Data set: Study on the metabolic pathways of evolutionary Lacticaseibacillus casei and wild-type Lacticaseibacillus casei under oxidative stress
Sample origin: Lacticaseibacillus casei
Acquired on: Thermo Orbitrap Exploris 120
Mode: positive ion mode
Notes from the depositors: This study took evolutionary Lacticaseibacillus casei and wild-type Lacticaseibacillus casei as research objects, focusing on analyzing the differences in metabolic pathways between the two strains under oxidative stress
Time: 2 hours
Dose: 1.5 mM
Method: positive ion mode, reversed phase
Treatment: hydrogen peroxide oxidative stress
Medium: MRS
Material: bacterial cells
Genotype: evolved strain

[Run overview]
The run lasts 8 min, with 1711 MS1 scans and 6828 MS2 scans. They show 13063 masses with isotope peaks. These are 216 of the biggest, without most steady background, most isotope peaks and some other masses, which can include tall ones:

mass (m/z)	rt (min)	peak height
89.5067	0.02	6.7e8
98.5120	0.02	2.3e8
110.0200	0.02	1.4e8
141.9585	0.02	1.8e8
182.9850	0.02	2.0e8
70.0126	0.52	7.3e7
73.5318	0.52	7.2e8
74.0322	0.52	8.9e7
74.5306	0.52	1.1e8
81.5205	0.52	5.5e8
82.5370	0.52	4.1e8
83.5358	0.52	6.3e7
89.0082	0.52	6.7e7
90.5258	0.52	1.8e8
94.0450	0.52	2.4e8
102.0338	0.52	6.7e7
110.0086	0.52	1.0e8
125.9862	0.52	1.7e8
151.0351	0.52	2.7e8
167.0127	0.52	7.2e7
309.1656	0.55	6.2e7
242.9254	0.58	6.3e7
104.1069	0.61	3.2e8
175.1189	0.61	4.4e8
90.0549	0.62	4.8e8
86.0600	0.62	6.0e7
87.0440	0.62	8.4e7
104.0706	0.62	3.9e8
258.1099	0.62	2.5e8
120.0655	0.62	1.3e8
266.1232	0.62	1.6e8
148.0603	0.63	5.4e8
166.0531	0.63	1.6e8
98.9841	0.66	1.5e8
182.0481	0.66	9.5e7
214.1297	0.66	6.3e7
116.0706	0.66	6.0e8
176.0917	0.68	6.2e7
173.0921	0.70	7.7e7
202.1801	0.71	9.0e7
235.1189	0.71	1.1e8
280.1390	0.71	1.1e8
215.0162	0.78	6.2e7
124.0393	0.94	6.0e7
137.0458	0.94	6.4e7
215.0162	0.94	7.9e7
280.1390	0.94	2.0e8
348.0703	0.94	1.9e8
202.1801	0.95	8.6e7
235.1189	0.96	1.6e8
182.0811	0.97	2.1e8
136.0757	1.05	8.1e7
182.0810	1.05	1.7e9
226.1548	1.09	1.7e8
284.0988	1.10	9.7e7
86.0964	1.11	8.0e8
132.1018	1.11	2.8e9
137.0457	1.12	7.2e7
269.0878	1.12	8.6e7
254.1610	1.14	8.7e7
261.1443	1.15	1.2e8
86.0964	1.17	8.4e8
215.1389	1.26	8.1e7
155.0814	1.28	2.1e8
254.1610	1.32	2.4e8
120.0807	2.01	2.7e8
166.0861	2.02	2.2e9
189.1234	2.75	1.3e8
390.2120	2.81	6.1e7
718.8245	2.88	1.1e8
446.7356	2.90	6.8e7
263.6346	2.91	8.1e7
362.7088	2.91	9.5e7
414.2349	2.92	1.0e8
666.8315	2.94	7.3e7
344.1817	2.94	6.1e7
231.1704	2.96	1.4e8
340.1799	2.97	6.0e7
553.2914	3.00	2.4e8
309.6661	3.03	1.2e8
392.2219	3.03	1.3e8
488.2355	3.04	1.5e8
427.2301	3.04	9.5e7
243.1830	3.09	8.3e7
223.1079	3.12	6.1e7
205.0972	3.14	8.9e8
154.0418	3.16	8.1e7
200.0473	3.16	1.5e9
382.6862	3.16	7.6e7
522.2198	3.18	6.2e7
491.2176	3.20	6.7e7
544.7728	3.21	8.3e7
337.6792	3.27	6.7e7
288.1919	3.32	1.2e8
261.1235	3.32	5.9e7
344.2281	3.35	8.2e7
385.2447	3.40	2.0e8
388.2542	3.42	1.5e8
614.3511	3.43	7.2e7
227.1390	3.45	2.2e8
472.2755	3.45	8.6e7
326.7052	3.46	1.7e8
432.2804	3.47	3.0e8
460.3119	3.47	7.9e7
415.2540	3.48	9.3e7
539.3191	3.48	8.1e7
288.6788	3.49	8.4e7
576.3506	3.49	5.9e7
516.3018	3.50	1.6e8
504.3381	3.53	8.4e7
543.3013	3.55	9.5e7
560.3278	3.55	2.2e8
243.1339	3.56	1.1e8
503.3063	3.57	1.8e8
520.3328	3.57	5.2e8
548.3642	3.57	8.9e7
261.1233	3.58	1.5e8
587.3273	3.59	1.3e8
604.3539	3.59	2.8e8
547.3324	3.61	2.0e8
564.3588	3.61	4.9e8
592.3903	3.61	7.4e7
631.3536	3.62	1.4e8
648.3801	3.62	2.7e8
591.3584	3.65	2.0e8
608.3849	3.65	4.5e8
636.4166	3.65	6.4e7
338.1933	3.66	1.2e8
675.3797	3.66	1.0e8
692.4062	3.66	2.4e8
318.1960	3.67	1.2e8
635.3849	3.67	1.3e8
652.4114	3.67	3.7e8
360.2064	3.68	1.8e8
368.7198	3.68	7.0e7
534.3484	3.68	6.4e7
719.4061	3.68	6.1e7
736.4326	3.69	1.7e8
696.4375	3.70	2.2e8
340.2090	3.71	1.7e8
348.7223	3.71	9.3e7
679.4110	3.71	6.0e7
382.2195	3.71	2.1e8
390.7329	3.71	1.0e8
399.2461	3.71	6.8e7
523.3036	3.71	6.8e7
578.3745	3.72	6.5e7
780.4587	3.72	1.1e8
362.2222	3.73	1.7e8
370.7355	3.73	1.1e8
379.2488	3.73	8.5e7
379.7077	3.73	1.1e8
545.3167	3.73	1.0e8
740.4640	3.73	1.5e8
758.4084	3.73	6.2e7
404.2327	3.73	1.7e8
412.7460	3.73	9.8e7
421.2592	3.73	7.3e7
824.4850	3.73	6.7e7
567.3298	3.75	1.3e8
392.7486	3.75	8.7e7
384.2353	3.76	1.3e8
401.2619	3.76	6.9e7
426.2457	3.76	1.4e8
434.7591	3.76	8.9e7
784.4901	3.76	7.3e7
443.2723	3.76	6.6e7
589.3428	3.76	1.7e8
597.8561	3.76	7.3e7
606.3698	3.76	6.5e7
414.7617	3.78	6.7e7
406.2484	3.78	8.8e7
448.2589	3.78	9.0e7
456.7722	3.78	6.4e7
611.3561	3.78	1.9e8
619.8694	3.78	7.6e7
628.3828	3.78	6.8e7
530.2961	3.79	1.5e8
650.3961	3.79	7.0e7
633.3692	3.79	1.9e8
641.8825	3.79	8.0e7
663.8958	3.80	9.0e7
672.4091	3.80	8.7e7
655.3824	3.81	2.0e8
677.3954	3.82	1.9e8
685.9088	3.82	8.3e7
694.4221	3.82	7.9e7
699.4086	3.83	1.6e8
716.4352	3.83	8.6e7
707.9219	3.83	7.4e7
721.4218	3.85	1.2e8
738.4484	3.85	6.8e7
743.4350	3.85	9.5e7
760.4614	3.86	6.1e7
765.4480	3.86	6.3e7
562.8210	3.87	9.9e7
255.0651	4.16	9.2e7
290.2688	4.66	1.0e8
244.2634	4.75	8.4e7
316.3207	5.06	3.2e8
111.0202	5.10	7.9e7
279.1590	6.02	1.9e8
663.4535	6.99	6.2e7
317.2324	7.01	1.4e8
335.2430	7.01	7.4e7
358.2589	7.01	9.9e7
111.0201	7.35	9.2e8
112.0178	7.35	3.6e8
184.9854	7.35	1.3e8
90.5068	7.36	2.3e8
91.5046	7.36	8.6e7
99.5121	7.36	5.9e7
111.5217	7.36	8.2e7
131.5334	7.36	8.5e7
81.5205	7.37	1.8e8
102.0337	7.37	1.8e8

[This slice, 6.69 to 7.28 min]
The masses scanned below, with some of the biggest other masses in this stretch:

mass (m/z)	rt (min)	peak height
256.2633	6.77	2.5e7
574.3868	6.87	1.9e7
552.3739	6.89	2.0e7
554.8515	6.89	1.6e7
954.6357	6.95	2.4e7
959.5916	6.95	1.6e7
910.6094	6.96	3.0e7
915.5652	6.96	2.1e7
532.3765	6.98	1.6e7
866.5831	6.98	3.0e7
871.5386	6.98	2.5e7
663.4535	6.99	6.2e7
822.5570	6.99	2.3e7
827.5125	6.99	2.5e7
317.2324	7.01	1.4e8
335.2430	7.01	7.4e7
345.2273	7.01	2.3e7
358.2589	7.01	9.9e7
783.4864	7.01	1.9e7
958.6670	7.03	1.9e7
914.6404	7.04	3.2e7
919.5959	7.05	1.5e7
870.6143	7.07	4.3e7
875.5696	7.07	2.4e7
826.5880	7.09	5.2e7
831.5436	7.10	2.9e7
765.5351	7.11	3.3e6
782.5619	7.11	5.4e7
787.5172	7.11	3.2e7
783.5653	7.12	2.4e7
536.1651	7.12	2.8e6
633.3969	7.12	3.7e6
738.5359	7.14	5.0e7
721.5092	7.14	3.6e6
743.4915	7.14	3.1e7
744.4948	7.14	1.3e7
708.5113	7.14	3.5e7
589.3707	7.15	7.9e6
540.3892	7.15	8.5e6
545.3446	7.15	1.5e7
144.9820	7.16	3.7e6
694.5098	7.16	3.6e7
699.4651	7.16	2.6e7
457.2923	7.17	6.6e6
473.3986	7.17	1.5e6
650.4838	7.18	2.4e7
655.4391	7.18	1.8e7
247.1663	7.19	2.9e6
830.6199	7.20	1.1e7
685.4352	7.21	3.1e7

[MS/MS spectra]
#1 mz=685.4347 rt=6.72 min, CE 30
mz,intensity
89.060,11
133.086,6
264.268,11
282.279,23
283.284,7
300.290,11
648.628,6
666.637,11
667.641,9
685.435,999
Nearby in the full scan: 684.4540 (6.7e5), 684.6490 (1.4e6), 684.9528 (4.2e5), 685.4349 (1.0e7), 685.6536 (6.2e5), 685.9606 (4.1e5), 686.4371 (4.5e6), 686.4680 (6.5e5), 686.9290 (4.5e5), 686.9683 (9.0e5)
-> Ion formula C42H63NaO4P+; adduct and structure open. Another ion of the same compound would help confirm this.

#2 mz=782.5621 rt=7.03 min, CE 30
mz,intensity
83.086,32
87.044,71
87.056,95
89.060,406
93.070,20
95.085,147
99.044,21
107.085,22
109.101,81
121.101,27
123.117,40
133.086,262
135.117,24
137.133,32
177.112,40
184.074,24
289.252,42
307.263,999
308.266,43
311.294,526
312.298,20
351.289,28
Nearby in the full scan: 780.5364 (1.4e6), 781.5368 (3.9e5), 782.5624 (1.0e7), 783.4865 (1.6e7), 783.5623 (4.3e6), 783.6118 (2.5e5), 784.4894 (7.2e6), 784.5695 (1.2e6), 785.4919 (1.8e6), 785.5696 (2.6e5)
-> Likely formula C40H76O13 ([M+NH4]+, ion C40H80NO13+). This scan alone may not settle the call.
Fragment ions:
- 87.044 C4H7O2+
- 89.060 C4H9O2+
- 95.085 C7H11+
- 109.101 C8H13+
- 123.117 C9H15+
- 133.086 C6H13O3+
- 289.252 C20H33O+
- 307.263 C20H35O2+
- 311.294 C20H39O2+
Structure candidates for C40H76O13 [M+NH4]+, most likely first:
- 14% CCCCCC=CCC=CCCCCCCCC(=O)OCCOCCOCCOCCOCCOCCOCCOCCOCCOCCOCCO (in silico)
- 86% none of these

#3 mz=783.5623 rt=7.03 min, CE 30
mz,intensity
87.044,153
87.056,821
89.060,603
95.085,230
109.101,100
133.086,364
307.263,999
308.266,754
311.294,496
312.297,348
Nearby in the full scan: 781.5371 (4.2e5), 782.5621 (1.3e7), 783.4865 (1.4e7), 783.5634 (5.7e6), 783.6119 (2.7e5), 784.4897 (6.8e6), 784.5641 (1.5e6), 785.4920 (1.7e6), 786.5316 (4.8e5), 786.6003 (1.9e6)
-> By mass alone: 133.086 C6H13O3+, 109.101 C8H13+, 95.085 C7H11+, 89.060 C4H9O2+, 87.056 C3H7N2O+, 87.044 C4H7O2+. Commonly read as 133.086 (polyethylene glycol unit), 89.060 (polyethylene glycol unit), though other structures fit. The spectrum may be mixed.

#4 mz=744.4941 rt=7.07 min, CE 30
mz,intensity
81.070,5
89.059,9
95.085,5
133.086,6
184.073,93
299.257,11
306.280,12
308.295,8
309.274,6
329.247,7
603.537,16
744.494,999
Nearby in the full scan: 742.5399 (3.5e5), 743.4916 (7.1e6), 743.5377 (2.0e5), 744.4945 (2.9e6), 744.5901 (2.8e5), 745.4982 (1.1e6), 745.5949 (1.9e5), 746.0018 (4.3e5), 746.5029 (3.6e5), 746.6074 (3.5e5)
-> Ranked ion formulas (unconfirmed): C43H71NO7P+ 0.22. By mass alone: 133.086 C6H13O3+, 95.085 C7H11+, 89.059 C4H9O2+, 81.070 C6H9+.

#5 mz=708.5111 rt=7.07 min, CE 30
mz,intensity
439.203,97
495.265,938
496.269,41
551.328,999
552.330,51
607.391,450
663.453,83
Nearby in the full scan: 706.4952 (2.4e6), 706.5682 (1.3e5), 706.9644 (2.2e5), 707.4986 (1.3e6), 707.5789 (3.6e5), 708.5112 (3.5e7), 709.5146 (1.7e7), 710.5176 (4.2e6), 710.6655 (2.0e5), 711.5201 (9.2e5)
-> Ranked ion formulas (unconfirmed): C44H71NO4P+ 0.32.

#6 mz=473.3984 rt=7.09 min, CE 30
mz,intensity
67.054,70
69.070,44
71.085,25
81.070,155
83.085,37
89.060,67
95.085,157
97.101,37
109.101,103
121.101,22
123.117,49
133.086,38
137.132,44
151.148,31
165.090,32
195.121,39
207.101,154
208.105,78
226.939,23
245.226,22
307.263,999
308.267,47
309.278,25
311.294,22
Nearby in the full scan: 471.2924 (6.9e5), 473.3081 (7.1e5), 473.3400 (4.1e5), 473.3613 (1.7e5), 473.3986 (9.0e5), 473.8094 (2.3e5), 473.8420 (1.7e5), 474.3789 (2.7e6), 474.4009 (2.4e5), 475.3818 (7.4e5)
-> Tentative composition C31H53O3+. The spectrum may be mixed.
Fragment ions:
- 67.054 C5H7+
- 69.070 C5H9+
- 81.070 C6H9+
- 95.085 C7H11+
- 109.101 C8H13+
- 123.117 C9H15+
- 137.132 C10H17+
- 207.101 C12H15O3+
- 307.263 C20H35O2+
Structure candidates for C31H52O3 [M+H]+, most likely first:
- 25% alpha-TOCHOPHERYL ACETATE, CC(=O)Oc1c(C)c(C)c2c(c1C)CCC(C)(CCCC(C)CCCC(C)CCCC(C)C)O2
- 75% none of these

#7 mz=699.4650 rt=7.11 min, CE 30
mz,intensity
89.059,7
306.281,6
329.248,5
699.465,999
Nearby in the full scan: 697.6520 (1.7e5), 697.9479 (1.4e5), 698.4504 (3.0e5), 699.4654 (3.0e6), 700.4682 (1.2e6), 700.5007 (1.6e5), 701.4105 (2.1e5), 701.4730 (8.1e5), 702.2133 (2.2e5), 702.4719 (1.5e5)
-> Likely formula C36H68O11 ([M+Na]+, ion C36H68NaO11+). Another ion of the same compound would help confirm this.
Fragment ions:
- 89.059 C4H9O2+
- 329.248 C22H33O2+
- 699.465 precursor

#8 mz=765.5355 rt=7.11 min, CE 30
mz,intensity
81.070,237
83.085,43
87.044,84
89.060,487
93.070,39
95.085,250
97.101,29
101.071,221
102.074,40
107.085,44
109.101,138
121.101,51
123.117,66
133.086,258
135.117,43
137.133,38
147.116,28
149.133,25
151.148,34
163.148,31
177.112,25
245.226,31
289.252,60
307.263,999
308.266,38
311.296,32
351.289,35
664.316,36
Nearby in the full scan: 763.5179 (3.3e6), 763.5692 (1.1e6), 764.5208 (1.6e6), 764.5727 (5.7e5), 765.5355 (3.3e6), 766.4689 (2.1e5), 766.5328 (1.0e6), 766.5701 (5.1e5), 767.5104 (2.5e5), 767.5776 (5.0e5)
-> Appears at about the same time as scan 2, and the two masses fit one molecule, C40H76O13, as [M+NH4]+ there and [M+H]+ here. That would make the ion C40H77O13+.
Fragment ions:
- 81.070 C6H9+
- 83.085 C6H11+
- 87.044 C4H7O2+
- 89.060 C4H9O2+
- 95.085 C7H11+
- 107.085 C8H11+
- 109.101 C8H13+
- 121.101 C9H13+
- 123.117 C9H15+
- 133.086 C6H13O3+
- 135.117 C10H15+
- 289.252 C20H33O+
- 307.263 C20H35O2+

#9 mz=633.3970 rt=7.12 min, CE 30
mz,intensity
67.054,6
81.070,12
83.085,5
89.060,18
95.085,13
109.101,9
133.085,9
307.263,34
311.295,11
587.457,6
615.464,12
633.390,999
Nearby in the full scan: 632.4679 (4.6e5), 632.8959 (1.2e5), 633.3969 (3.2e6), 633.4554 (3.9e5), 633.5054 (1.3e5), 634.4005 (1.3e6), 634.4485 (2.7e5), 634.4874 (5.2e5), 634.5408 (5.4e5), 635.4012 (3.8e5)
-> Ranked ion formulas (unconfirmed): C34H58NaO9+ 0.77. If right, neutral C34H58O9, [M+Na]+. Assuming C34H58NaO9+: assigned ions: 311.295 C20H39O2+, 307.263 C20H35O2+, 109.101 C8H13+, 95.085 C7H11+, 83.085 C6H11+, 81.070 C6H9+, 67.054 C5H7+.

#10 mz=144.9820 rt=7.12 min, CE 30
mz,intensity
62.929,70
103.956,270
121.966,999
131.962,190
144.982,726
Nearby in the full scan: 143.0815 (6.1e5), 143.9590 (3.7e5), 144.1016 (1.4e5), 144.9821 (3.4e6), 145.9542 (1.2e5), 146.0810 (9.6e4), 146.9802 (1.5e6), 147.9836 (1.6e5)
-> Likely inorganic or metal-containing ion.

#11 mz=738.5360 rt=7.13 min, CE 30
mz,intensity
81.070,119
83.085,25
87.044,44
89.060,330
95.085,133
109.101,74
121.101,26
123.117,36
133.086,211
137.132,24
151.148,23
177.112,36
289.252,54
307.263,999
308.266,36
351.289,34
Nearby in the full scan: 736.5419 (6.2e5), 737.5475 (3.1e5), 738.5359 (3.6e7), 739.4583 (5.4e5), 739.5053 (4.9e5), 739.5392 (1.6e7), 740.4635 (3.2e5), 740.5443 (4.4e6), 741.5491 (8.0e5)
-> [M+NH4]+ of C38H72O12; a weak lead is CCCCCC=CCC=CCCCCCCCC(=O)OCCOCCOCCOCCOCCOCCOCCOCCOCCOCCO or something close to it.
Fragment ions:
- 81.070 C6H9+
- 87.044 C4H7O2+
- 89.060 C4H9O2+
- 95.085 C7H11+
- 109.101 C8H13+
- 133.086 C6H13O3+
- 289.252 C20H33O+
- 307.263 C20H35O2+

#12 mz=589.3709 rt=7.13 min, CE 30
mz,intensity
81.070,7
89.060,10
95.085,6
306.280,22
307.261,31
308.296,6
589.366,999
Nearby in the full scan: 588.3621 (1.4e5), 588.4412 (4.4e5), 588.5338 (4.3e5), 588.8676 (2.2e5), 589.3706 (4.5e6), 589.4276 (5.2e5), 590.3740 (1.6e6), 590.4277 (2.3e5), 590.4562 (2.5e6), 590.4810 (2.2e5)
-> By mass alone: 95.085 C7H11+, 89.060 C4H9O2+, 81.070 C6H9+. Commonly read as 89.060 (polyethylene glycol unit), though other structures fit.

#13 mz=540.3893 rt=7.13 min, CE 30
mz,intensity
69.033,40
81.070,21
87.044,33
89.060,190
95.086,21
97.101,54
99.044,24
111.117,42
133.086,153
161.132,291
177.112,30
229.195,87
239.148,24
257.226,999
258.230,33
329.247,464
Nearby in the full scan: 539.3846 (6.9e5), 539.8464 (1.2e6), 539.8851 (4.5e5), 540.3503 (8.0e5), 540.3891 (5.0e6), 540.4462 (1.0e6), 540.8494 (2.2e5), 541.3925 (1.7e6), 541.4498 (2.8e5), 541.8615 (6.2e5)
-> [M+NH4]+ of C30H50O7, probably CC(C)C1=CC2=CCC3C(C)(C(=O)OCCOCCOCCOCCOCCO)CCCC3(C)C2CC1. Likely class: Prenol lipids.
Fragment ions:
- 69.033 C4H5O+
- 97.101 C7H13+
- 111.117 C8H15+
- 161.132 C12H17+
- 229.195 C17H25+
- 257.226 C19H29+
Structure candidates for C30H50O7 [M+NH4]+, most likely first:
- 70% CC(C)C1=CC2=CCC3C(C)(C(=O)OCCOCCOCCOCCOCCO)CCCC3(C)C2CC1
- 30% none of these

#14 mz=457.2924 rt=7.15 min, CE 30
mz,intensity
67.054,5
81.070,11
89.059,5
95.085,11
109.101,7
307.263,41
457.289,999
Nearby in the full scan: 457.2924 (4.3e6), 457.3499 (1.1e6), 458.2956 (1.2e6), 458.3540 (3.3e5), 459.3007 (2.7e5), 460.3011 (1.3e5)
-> Ranked ion formulas (unconfirmed): C26H42NaO5+ 0.56. If right, neutral C26H42O5, [M+Na]+. Assuming C26H42NaO5+: peaks explained: 307.263 C20H35O2+, 109.101 C8H13+, 95.085 C7H11+, 81.070 C6H9+, 67.054 C5H7+.

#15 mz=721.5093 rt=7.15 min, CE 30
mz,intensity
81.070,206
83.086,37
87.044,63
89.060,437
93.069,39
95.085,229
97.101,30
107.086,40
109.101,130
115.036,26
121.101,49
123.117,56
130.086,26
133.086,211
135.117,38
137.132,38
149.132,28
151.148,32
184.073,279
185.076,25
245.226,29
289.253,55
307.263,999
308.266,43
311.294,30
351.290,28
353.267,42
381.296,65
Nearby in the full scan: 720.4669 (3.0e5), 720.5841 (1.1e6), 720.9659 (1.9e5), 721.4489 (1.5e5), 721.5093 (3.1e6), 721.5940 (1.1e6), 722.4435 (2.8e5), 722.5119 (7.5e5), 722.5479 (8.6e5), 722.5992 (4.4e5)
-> Appears at about the same time as scan 11, and the two masses fit one molecule, C38H72O12, as [M+NH4]+ there and [M+H]+ here. Likely CCCCCC=CCC=CCCCCCCCC(=O)OCCOCCOCCOCCOCCOCCOCCOCCOCCOCCO or a close isomer (C38H72O12, [M+H]+).
Fragment ions:
- 81.070 C6H9+
- 87.044 C4H7O2+
- 89.060 C4H9O2+
- 95.085 C7H11+
- 109.101 C8H13+
- 121.101 C9H13+
- 123.117 C9H15+
- 133.086 C6H13O3+
- 289.253 C20H33O+
- 307.263 C20H35O2+

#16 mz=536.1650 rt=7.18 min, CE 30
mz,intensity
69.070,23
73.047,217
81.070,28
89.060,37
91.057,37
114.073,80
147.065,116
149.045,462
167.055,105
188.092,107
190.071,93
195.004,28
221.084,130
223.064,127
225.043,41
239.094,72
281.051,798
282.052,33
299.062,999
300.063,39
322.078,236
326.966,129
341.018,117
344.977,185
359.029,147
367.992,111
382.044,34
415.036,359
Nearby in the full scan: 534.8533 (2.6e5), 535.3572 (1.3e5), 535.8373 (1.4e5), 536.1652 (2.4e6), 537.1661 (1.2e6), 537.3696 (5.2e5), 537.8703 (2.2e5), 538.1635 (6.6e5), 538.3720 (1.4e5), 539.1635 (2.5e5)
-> By mass alone: 149.045 C5H9O5+, 147.065 C6H11O4+.

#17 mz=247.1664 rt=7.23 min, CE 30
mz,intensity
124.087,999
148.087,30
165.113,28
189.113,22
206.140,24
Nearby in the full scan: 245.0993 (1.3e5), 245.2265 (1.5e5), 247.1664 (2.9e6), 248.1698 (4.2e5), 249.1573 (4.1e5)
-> Tentative composition C12H19N6+.
Fragment ions:
- 124.087 C6H10N3+

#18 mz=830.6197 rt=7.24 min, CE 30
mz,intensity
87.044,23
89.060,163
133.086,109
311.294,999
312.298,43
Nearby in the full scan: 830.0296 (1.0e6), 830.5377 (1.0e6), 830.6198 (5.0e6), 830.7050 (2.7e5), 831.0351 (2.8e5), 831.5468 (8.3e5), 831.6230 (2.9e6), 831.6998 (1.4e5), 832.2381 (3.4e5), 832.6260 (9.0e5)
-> Likely CCCCCCCCCCCCCCCCCC(=O)OCCOCCOCCOCCOCCOCCOCCOCCOCCOCCOCCOCCO or a close isomer (C42H84O14, [M+NH4]+). Likely class: Fatty Acyls.
Fragment ions:
- 89.060 C4H9O2+
- 133.086 C6H13O3+
- 311.294 C20H39O2+

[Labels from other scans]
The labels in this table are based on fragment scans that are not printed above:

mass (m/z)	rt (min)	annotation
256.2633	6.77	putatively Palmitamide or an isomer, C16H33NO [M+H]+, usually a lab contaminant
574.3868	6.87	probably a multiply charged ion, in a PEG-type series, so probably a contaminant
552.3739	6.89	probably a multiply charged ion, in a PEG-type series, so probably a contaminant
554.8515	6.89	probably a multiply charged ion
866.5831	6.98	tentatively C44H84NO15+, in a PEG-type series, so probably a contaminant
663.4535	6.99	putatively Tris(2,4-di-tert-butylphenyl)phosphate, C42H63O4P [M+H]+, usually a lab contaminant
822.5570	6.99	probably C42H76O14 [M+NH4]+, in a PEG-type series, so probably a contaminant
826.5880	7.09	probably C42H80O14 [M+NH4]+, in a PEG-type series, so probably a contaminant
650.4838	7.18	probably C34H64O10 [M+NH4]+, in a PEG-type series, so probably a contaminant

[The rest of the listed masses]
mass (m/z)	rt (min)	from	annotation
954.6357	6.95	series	probably a PEG-type polymer or detergent, one of a series 44.026 Da apart in neutral mass
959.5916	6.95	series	probably a PEG-type polymer or detergent, one of a series 44.026 Da apart in neutral mass
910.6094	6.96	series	probably a PEG-type polymer or detergent, one of a series 44.026 Da apart in neutral mass
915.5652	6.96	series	probably a PEG-type polymer or detergent, one of a series 44.026 Da apart in neutral mass
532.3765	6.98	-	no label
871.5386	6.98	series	probably a PEG-type polymer or detergent, one of a series 44.026 Da apart in neutral mass
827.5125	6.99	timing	probably [M+Na]+ of the molecule that gives 822.5570 (C42H76O14), in a PEG-type series, so probably a contaminant
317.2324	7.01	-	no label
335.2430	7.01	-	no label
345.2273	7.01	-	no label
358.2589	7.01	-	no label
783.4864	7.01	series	probably a PEG-type polymer or detergent, one of a series 44.026 Da apart in neutral mass
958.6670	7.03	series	probably a PEG-type polymer or detergent, one of a series 44.026 Da apart in neutral mass
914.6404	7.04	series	probably a PEG-type polymer or detergent, one of a series 44.026 Da apart in neutral mass
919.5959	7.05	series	probably a PEG-type polymer or detergent, one of a series 44.026 Da apart in neutral mass
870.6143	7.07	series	probably a PEG-type polymer or detergent, one of a series 44.026 Da apart in neutral mass
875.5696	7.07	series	probably a PEG-type polymer or detergent, one of a series 44.026 Da apart in neutral mass
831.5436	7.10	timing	probably [M+Na]+ of the molecule that gives 826.5880 (C42H80O14), in a PEG-type series, so probably a contaminant
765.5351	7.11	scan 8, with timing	probably [M+H]+ of the molecule that gives 782.5619 (C40H76O13), in a PEG-type series, so probably a contaminant
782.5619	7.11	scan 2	probably C40H76O13 [M+NH4]+, in a PEG-type series, so probably a contaminant
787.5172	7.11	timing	probably [M+Na]+ of the molecule that gives 782.5619 (C40H76O13), in a PEG-type series, so probably a contaminant
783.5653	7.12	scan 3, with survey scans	probably an isotope peak of 782.5619
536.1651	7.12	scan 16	no label
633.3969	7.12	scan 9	no label
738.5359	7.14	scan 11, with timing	probably [M+NH4]+ of the molecule that gives 721.5092 (C38H72O12), usually a lab contaminant
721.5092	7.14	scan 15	likely CCCCCC=CCC=CCCCCCCCC(=O)OCCOCCOCCOCCOCCOCCOCCOCCOCCOCCO or an isomer, C38H72O12 [M+H]+, usually a lab contaminant
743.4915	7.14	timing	probably [M+Na]+ of the molecule that gives 721.5092 (C38H72O12), usually a lab contaminant
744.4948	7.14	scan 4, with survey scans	probably an isotope peak of 743.4915
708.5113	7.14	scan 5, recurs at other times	no label (perhaps background, or a peak's tail)
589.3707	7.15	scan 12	no label
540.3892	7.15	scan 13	likely CC(C)C1=CC2=CCC3C(C)(C(=O)OCCOCCOCCOCCOCCO)CCCC3(C)C2CC1, C30H50O7 [M+NH4]+, usually a lab contaminant
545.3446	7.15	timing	probably [M+Na]+ of the molecule that gives 540.3892 (C30H50O7), usually a lab contaminant
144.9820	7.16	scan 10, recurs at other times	probably an inorganic or metal-containing ion (perhaps background, or a peak's tail)
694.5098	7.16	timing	probably [M+NH4]+ of the molecule that gives 699.4651 (C36H68O11), in a PEG-type series, so probably a contaminant
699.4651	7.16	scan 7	probably C36H68O11 [M+Na]+, in a PEG-type series, so probably a contaminant
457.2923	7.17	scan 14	no label
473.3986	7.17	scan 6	tentatively C31H53O3+ (the spectrum may be mixed)
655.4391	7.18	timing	probably [M+Na]+ of the molecule that gives 650.4838 (C34H64O10), in a PEG-type series, so probably a contaminant
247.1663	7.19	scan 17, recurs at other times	tentatively C12H19N6+ (perhaps background, or a peak's tail)
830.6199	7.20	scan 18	likely CCCCCCCCCCCCCCCCCC(=O)OCCOCCOCCOCCOCCOCCOCCOCCOCCOCCOCCOCCO or an isomer, C42H84O14 [M+NH4]+, usually a lab contaminant
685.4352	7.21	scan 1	probably C42H63NaO4P+

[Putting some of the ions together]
- At 6.99 min, 2 masses probably come from one molecule, C42H76O14, in a PEG-type series, so probably a contaminant: 822.5570 [M+NH4]+ and 827.5125 [M+Na]+.
- At 7.09 min, 2 masses probably come from one molecule, C42H80O14, in a PEG-type series, so probably a contaminant: 826.5880 [M+NH4]+ and 831.5436 [M+Na]+.
- At 7.11 min, 3 masses probably come from one molecule, C40H76O13, in a PEG-type series, so probably a contaminant: 782.5619 [M+NH4]+, 765.5351 [M+H]+ and 787.5172 [M+Na]+.
- At 7.14 min, 3 masses probably come from one molecule, likely CCCCCC=CCC=CCCCCCCCC(=O)OCCOCCOCCOCCOCCOCCOCCOCCOCCOCCO or an isomer (C38H72O12), usually a lab contaminant: 721.5092 [M+H]+, 743.4915 [M+Na]+ and 738.5359 [M+NH4]+.
- At 7.15 min, 2 masses probably come from one molecule, likely CC(C)C1=CC2=CCC3C(C)(C(=O)OCCOCCOCCOCCOCCO)CCCC3(C)C2CC1 (C30H50O7), usually a lab contaminant: 540.3892 [M+NH4]+ and 545.3446 [M+Na]+.
- At 7.16 min, 2 masses probably come from one molecule, C36H68O11, in a PEG-type series, so probably a contaminant: 699.4651 [M+Na]+ and 694.5098 [M+NH4]+.
- At 7.18 min, 2 masses probably come from one molecule, C34H64O10, in a PEG-type series, so probably a contaminant: 650.4838 [M+NH4]+ and 655.4391 [M+Na]+.